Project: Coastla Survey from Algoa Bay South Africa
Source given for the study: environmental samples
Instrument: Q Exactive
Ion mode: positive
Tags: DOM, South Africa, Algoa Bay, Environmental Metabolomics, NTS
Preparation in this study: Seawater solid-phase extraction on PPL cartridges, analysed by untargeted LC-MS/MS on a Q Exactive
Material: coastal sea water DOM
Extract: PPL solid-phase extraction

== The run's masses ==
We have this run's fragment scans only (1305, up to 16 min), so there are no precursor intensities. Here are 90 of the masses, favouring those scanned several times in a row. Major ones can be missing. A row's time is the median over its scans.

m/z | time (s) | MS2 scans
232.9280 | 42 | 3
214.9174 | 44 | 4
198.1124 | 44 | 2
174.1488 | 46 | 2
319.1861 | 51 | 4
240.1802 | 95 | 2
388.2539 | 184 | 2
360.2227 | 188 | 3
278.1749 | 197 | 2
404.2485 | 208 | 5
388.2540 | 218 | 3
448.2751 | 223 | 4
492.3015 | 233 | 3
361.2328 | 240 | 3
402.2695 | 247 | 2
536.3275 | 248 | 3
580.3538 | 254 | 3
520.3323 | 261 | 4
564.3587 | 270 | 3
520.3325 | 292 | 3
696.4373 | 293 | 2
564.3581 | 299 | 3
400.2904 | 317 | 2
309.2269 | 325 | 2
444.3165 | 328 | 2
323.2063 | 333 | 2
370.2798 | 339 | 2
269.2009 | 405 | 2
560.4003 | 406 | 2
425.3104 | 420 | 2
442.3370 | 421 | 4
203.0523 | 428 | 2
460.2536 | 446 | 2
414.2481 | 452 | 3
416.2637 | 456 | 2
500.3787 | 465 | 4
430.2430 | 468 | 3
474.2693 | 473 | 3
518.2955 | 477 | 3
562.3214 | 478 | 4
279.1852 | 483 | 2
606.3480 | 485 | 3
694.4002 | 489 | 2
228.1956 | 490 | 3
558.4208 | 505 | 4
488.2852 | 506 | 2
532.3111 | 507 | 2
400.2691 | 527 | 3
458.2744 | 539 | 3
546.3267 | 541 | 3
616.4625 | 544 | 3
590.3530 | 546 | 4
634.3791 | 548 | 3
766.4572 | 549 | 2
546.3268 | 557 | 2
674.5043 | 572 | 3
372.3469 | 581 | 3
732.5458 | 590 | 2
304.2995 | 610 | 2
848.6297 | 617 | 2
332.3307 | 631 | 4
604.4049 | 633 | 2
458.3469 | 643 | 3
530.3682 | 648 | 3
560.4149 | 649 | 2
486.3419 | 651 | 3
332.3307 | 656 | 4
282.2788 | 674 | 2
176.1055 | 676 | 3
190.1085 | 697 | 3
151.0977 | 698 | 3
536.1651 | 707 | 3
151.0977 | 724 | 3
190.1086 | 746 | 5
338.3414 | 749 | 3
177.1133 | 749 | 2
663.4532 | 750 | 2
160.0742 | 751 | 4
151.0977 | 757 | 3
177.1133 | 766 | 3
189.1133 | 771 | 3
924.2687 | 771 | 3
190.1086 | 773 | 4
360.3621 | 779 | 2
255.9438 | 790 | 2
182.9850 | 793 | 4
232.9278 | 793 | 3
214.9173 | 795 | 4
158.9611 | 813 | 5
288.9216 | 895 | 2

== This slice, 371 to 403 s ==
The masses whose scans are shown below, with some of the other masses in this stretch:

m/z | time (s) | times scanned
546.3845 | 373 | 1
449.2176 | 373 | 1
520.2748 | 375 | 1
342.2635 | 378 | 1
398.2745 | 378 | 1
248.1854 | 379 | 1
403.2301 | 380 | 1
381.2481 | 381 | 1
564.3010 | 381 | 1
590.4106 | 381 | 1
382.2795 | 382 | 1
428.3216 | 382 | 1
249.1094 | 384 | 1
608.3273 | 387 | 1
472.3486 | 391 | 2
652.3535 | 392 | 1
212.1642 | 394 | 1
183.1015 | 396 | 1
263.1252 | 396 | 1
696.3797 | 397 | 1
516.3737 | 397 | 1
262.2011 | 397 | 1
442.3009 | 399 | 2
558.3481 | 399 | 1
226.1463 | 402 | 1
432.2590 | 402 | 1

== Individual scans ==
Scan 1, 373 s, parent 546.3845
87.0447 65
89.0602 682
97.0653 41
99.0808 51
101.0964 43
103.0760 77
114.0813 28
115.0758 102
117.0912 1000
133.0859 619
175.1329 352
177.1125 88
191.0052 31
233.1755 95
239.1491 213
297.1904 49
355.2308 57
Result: Likely formula C25H52O11 ([M+NH4]+, ion C25H56NO11+). Estimated probability 0.99. Likely class: Organooxygen compounds.
Peak assignments: 239.1491 C10H23O6+; 233.1755 C12H25O4+; 177.1125 C8H17O4+; 175.1329 C9H19O3+; 117.0912 C6H13O2+; 115.0758 C6H11O2+; 103.0760 C5H11O2+; 101.0964 C6H13O+; 99.0808 C6H11O+; 97.0653 C6H9O+; 89.0602 C4H9O2+; 87.0447 C4H7O2+

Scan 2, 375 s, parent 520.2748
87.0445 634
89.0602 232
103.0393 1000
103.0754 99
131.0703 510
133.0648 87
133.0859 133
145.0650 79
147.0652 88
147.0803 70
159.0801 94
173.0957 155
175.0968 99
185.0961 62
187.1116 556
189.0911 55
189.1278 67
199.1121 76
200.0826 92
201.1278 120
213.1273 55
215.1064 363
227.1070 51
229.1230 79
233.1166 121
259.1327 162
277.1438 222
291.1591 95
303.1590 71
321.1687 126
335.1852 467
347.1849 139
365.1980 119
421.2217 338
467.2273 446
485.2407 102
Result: Likely formula C24H38O11 ([M+NH4]+, ion C24H42NO11+). Estimated probability 0.93.
Peak assignments: 485.2407 C24H37O10+ loss of H2O + NH3; 467.2273 C24H35O9+ loss of 2 H2O + NH3; 277.1438 C16H21O4+; 259.1327 C16H19O3+; 229.1230 C15H17O2+; 227.1070 C15H15O2+; 215.1064 C14H15O2+; 213.1273 C15H17O+; 201.1278 C14H17O+; 199.1121 C14H15O+; 189.1278 C13H17O+; 189.0911 C12H13O2+; 187.1116 C13H15O+; 185.0961 C13H13O+; 175.0968 C8H15O4+; 173.0957 C12H13O+; 159.0801 C11H11O+; 147.0803 C10H11O+; 147.0652 C6H11O4+; 145.0650 C10H9O+; 133.0648 C9H9O+; 131.0703 C6H11O3+; 103.0754 C5H11O2+; 103.0393 C4H7O3+; 89.0602 C4H9O2+; 87.0445 C4H7O2+

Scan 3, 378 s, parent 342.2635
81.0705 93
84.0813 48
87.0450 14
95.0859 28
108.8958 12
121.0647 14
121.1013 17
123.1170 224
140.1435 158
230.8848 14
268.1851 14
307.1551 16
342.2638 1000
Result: The ion is C19H36NO4+. Estimated probability 1.00. Likely class: Fatty Acyls.
Peak assignments: 342.2638 C19H36NO4+ precursor; 140.1435 C9H18N+; 123.1170 C9H15+; 121.1013 C9H13+; 121.0647 C8H9O+; 95.0859 C7H11+; 87.0450 C4H7O2+; 84.0813 C5H10N+; 81.0705 C6H9+

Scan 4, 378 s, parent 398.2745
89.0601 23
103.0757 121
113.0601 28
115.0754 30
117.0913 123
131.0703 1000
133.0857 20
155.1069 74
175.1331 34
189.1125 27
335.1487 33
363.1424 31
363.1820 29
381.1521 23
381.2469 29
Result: Likely formula C18H36O8 ([M+NH4]+, ion C18H40NO8+). Estimated probability 0.95. Likely class: Organooxygen compounds.
Peak assignments: 155.1069 C9H15O2+; 131.0703 C6H11O3+; 117.0913 C6H13O2+; 103.0757 C5H11O2+
Possible structures for C18H36O8 [M+NH4]+ (probability): 0.14 CC(O)COC(C)COC(C)COC(C)COC(C)COC(C)C(=O)O (in silico); 0.05 CC(O)COC(C)COC(C)COC(C)C(=O)OC(C)COC(C)CO; 0.81 not listed

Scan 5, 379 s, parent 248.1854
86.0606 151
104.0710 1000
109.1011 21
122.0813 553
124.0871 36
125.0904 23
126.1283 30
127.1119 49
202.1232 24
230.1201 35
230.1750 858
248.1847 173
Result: Tentatively N-[1,3-dihydroxy-2-(hydroxymethyl)propan-2-yl]octanamide, CCCCCCCC(=O)NC(CO)(CO)CO or a related isomer (C12H25NO4, [M+H]+). Estimated probability 0.51.
Peak assignments: 248.1847 C12H26NO4+ precursor; 230.1750 C12H24NO3+ loss of H2O; 127.1119 C8H15O+; 122.0813 C4H12NO3+; 104.0710 C4H10NO2+; 86.0606 C4H8NO+
Possible structures for C12H25NO4 [M+H]+ (probability): 0.39 N-[1,3-dihydroxy-2-(hydroxymethyl)propan-2-yl]octanamide, CCCCCCCC(=O)NC(CO)(CO)CO; 0.61 not listed

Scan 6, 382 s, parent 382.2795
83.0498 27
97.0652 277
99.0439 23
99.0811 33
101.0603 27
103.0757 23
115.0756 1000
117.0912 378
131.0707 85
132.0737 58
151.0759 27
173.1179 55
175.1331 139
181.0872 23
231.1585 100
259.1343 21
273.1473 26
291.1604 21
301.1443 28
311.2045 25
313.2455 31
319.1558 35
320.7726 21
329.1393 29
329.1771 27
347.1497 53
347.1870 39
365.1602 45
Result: Likely formula C18H36O7 ([M+NH4]+, ion C18H40NO7+). Estimated probability 0.96. Likely class: Organooxygen compounds.
Peak assignments: 175.1331 C9H19O3+; 173.1179 C9H17O3+; 131.0707 C6H11O3+; 117.0912 C6H13O2+; 115.0756 C6H11O2+; 97.0652 C6H9O+
Possible structures for C18H36O7 [M+NH4]+ (probability): 0.07 CC(O)COC(C)COC(C)COC(C)COC(C)COCC1CO1 (in silico); 0.04 CC(O)COC(C)COCC(C)OCC(C)OCC1COC(C)(C)O1; 0.03 CC(=O)COCC(C)OCC(C)OCC(C)OCC(C)OCC(C)O (in silico); 0.86 not listed

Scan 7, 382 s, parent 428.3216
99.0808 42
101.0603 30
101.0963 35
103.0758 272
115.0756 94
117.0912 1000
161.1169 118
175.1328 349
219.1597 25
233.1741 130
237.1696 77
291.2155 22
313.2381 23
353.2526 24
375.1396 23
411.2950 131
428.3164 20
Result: Likely formula C20H42O8 ([M+NH4]+, ion C20H46NO8+). Estimated probability 0.95. Likely class: Glycerolipids.
Peak assignments: 411.2950 C20H43O8+ loss of NH3; 237.1696 C11H25O5+; 175.1328 C9H19O3+; 161.1169 C8H17O3+; 117.0912 C6H13O2+; 115.0756 C6H11O2+; 103.0758 C5H11O2+; 99.0808 C6H11O+

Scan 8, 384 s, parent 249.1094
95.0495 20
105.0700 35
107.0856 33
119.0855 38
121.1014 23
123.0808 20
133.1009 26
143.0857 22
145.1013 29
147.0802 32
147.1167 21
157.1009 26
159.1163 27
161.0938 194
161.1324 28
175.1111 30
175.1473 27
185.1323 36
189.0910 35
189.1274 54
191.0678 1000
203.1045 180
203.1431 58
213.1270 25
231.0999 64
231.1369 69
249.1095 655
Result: Likely formula C12H18O4 ([M+Na]+, ion C12H18NaO4+). Estimated probability 0.96.
Peak assignments: 249.1095 C12H18NaO4+ precursor; 231.0999 C12H16NaO3+ loss of H2O; 203.1045 C11H16NaO2+ loss of CH2O2; 191.0678 C9H12NaO3+ loss of C3H6O; 161.0938 C9H14NaO+ loss of C3H4O3

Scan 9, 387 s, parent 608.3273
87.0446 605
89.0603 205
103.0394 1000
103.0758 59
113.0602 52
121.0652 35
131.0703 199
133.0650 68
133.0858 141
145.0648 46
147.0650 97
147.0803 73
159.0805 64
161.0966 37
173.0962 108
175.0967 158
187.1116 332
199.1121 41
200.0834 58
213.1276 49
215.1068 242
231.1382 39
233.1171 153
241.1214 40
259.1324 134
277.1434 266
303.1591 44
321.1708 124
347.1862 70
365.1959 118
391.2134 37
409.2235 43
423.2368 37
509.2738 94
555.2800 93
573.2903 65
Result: Likely formula C28H46O13 ([M+NH4]+, ion C28H50NO13+). Estimated probability 0.94.
Peak assignments: 573.2903 C28H45O12+ loss of H2O + NH3; 555.2800 C28H43O11+ loss of 2 H2O + NH3; 321.1708 C18H25O5+; 303.1591 C18H23O4+; 277.1434 C16H21O4+; 233.1171 C14H17O3+; 215.1068 C14H15O2+; 213.1276 C15H17O+; 199.1121 C14H15O+; 187.1116 C13H15O+; 175.0967 C8H15O4+; 173.0962 C12H13O+; 159.0805 C11H11O+; 147.0803 C10H11O+; 147.0650 C6H11O4+; 145.0648 C10H9O+; 133.0650 C9H9O+; 131.0703 C6H11O3+; 113.0602 C6H9O2+; 103.0758 C5H11O2+; 103.0394 C4H7O3+; 89.0603 C4H9O2+; 87.0446 C4H7O2+

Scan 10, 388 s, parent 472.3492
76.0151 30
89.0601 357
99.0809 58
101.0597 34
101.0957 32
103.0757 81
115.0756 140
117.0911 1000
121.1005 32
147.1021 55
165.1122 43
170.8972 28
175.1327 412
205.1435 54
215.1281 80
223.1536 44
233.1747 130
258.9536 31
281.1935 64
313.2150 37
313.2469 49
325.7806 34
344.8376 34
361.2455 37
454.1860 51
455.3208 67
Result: Likely formula C22H46O9 ([M+NH4]+, ion C22H50NO9+). Estimated probability 0.98. Likely class: Organooxygen compounds.
Peak assignments: 233.1747 C12H25O4+; 223.1536 C10H23O5+; 215.1281 C11H19O4+; 205.1435 C10H21O4+; 175.1327 C9H19O3+; 165.1122 C7H17O4+; 147.1021 C7H15O3+; 117.0911 C6H13O2+; 115.0756 C6H11O2+; 103.0757 C5H11O2+; 99.0809 C6H11O+; 89.0601 C4H9O2+
Possible structures for C22H46O9 [M+NH4]+ (probability): 0.09 CC(CO)OCC(C)OCC(C)OCC(C)OCC(C)OCC(C)OCCOCCO (in silico); 0.04 COCC(O)COC(C)COC(C)COC(C)COC(C)COC(C)COC(C)CO; 0.87 not listed

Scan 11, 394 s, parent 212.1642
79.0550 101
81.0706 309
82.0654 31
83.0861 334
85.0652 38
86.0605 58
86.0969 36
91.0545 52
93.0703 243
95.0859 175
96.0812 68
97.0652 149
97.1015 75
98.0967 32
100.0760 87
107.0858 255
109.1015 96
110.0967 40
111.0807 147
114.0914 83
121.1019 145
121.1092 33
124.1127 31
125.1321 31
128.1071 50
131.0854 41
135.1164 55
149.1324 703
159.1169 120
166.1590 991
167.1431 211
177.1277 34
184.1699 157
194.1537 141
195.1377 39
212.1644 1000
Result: The ion is C12H22NO2+. Estimated probability 1.00.
Peak assignments: 212.1644 C12H22NO2+ precursor; 194.1537 C12H20NO+ loss of H2O; 184.1699 C11H22NO+ loss of CO; 167.1431 C11H19O+ loss of CH3NO; 166.1590 C11H20N+ loss of CH2O2; 159.1169 C12H15+ loss of 2 H2O + NH3; 149.1324 C11H17+ loss of CH5NO2; 135.1164 C10H15+ loss of C2H7NO2; 131.0854 C10H11+; 128.1071 C7H14NO+ loss of C5H8O; 121.1019 C9H13+ loss of C3H9NO2; 114.0914 C6H12NO+ loss of C6H10O; 111.0807 C7H11O+; 110.0967 C7H12N+; 109.1015 C8H13+; 107.0858 C8H11+; 100.0760 C5H10NO+; 97.1015 C7H13+; 97.0652 C6H9O+; 96.0812 C6H10N+; 95.0859 C7H11+; 93.0703 C7H9+; 91.0545 C7H7+; 86.0605 C4H8NO+; 83.0861 C6H11+; 81.0706 C6H9+; 79.0550 C6H7+

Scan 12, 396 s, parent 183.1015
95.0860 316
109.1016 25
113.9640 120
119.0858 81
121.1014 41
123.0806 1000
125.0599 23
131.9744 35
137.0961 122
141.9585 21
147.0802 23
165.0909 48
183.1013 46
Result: Likely formula C10H14O3 ([M+H]+, ion C10H15O3+). Estimated probability 0.87.
Peak assignments: 183.1013 C10H15O3+ precursor; 165.0909 C10H13O2+ loss of H2O; 137.0961 C9H13O+ loss of CH2O2; 123.0806 C8H11O+ loss of C2H4O2; 121.1014 C9H13+ loss of CH2O3; 119.0858 C9H11+ loss of CH2O2 + H2O; 95.0860 C7H11+ loss of C3H4O3

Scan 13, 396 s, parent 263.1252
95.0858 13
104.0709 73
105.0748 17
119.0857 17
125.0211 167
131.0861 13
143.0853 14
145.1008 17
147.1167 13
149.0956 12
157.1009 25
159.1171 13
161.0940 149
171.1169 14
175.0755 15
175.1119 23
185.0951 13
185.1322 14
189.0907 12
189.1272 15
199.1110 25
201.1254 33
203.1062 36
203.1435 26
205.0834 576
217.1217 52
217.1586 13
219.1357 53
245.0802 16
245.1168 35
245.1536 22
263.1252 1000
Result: Likely formula C13H20O4 ([M+Na]+, ion C13H20NaO4+). Estimated probability 0.94.
Peak assignments: 263.1252 C13H20NaO4+ precursor; 219.1357 C12H20NaO2+ loss of CO2; 205.0834 C10H14NaO3+ loss of C3H6O; 203.1062 C13H15O2+; 201.1254 C12H18NaO+ loss of CH2O3; 175.1119 C12H15O+; 161.0940 C9H14NaO+; 157.1009 C12H13+; 125.0211 C4H6NaO3+

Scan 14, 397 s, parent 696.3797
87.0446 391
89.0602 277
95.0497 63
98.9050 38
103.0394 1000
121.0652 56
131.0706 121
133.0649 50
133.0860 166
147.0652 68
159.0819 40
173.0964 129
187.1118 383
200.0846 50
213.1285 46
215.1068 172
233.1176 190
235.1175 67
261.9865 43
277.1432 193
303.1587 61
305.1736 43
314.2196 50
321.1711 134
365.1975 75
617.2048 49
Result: Formula candidates: C32H58NO15+ 0.82. If right, neutral C32H54O15, [M+NH4]+. If C32H58NO15+: assigned ions: 365.1975 C20H29O6+, 321.1711 C18H25O5+, 277.1432 C16H21O4+, 235.1175 C10H19O6+, 233.1176 C14H17O3+, 215.1068 C14H15O2+, 213.1285 C15H17O+, 187.1118 C13H15O+, 173.0964 C12H13O+, 147.0652 C6H11O4+, 133.0649 C9H9O+, 131.0706 C6H11O3+, 121.0652 C8H9O+, 103.0394 C4H7O3+, 95.0497 C6H7O+, 89.0602 C4H9O2+, 87.0446 C4H7O2+.

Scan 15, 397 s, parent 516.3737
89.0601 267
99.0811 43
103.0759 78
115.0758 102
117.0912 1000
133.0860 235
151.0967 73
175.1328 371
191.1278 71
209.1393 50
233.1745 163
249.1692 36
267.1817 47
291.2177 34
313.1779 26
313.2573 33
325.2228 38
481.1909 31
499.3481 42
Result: Likely formula C24H50O10 ([M+NH4]+, ion C24H54NO10+). Estimated probability 0.96.
Peak assignments: 499.3481 C24H51O10+ loss of NH3; 267.1817 C12H27O6+; 233.1745 C12H25O4+; 209.1393 C9H21O5+; 191.1278 C9H19O4+; 175.1328 C9H19O3+; 151.0967 C6H15O4+; 117.0912 C6H13O2+; 115.0758 C6H11O2+; 103.0759 C5H11O2+; 99.0811 C6H11O+; 89.0601 C4H9O2+

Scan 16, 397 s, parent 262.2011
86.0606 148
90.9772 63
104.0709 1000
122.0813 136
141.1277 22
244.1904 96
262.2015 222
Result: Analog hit: Thr-C9:0 | CCCCCCCCC(=O)NC(C(=O)O)C(C)O | [M+H]+ | delta +2.0157 | +H2. Formula C13H27NO4, [M+H]+. Most simply two more hydrogens (a reduced form), position undetermined. The scaffold is a hypothesis.
Peak assignments: 262.2015 C13H28NO4+ precursor; 244.1904 C13H26NO3+ loss of H2O; 141.1277 C9H17O+; 122.0813 C4H12NO3+; 104.0709 C4H10NO2+; 86.0606 C4H8NO+

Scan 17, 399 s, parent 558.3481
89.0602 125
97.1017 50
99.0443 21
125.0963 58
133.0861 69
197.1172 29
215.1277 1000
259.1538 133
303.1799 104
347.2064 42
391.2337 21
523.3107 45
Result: Likely formula C25H48O12 ([M+NH4]+, ion C25H52NO12+). Estimated probability 1.00.
Peak assignments: 259.1538 C13H23O5+; 215.1277 C11H19O4+; 125.0963 C8H13O+; 97.1017 C7H13+; 89.0602 C4H9O2+
Possible structures for C25H48O12 [M+NH4]+ (probability): 0.13 O=C(O)CCCCCCCC(=O)OCCOCCOCCOCCOCCOCCOCCOCCO (in silico); 0.09 O=C(CCCCCCCC(=O)OCCOCCOCCOCCO)OCCOCCOCCOCCO (in silico); 0.78 not listed

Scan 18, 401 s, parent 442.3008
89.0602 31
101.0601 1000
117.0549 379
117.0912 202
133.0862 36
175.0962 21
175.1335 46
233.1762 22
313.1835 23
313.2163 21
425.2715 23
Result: Likely formula C20H40O9 ([M+NH4]+, ion C20H44NO9+). Estimated probability 0.83.
Peak assignments: 175.1335 C9H19O3+; 117.0912 C6H13O2+; 117.0549 C5H9O3+; 101.0601 C5H9O2+

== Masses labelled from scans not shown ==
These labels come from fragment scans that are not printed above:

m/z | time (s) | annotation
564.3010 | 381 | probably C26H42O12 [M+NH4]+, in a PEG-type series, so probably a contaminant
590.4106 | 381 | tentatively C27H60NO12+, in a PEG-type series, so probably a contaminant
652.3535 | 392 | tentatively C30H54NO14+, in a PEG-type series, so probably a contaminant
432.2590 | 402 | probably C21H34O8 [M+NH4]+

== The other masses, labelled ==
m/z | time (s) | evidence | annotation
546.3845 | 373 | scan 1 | probably C25H52O11 [M+NH4]+, in a PEG-type series, so probably a contaminant
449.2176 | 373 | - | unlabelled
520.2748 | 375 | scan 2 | probably C24H38O11 [M+NH4]+, in a PEG-type series, so probably a contaminant
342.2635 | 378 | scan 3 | C19H36NO4+
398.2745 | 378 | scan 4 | probably C18H36O8 [M+NH4]+
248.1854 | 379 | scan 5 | tentatively N-[1,3-dihydroxy-2-(hydroxymethyl)propan-2-yl]octanamide or an isomer, C12H25NO4 [M+H]+
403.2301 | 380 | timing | probably [M+Na]+ of the molecule that gives 398.2745 (C18H36O8)
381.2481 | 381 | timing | probably [M+H]+ of the molecule that gives 398.2745 (C18H36O8)
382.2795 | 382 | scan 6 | probably C18H36O7 [M+NH4]+
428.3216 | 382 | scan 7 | probably C20H42O8 [M+NH4]+, in a PEG-type series, so probably a contaminant
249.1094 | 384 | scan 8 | probably C12H18O4 [M+Na]+
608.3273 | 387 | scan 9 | probably C28H46O13 [M+NH4]+, in a PEG-type series, so probably a contaminant
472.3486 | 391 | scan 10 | probably C22H46O9 [M+NH4]+, in a PEG-type series, so probably a contaminant
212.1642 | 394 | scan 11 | C12H22NO2+
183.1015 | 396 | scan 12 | probably C10H14O3 [M+H]+
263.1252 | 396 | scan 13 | probably C13H20O4 [M+Na]+
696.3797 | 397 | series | likely an ethoxylated polymer, one of a series with steps of C2H4O
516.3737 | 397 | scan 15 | probably C24H50O10 [M+NH4]+, in a PEG-type series, so probably a contaminant
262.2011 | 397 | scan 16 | probably C13H27NO4 [M+H]+
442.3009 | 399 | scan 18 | probably C20H40O9 [M+NH4]+
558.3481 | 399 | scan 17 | probably C25H48O12 [M+NH4]+, in a PEG-type series, so probably a contaminant
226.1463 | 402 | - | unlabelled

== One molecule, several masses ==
- At 378 s, 3 masses probably come from one molecule, C18H36O8: 398.2745 [M+NH4]+, 381.2481 [M+H]+ and 403.2301 [M+Na]+.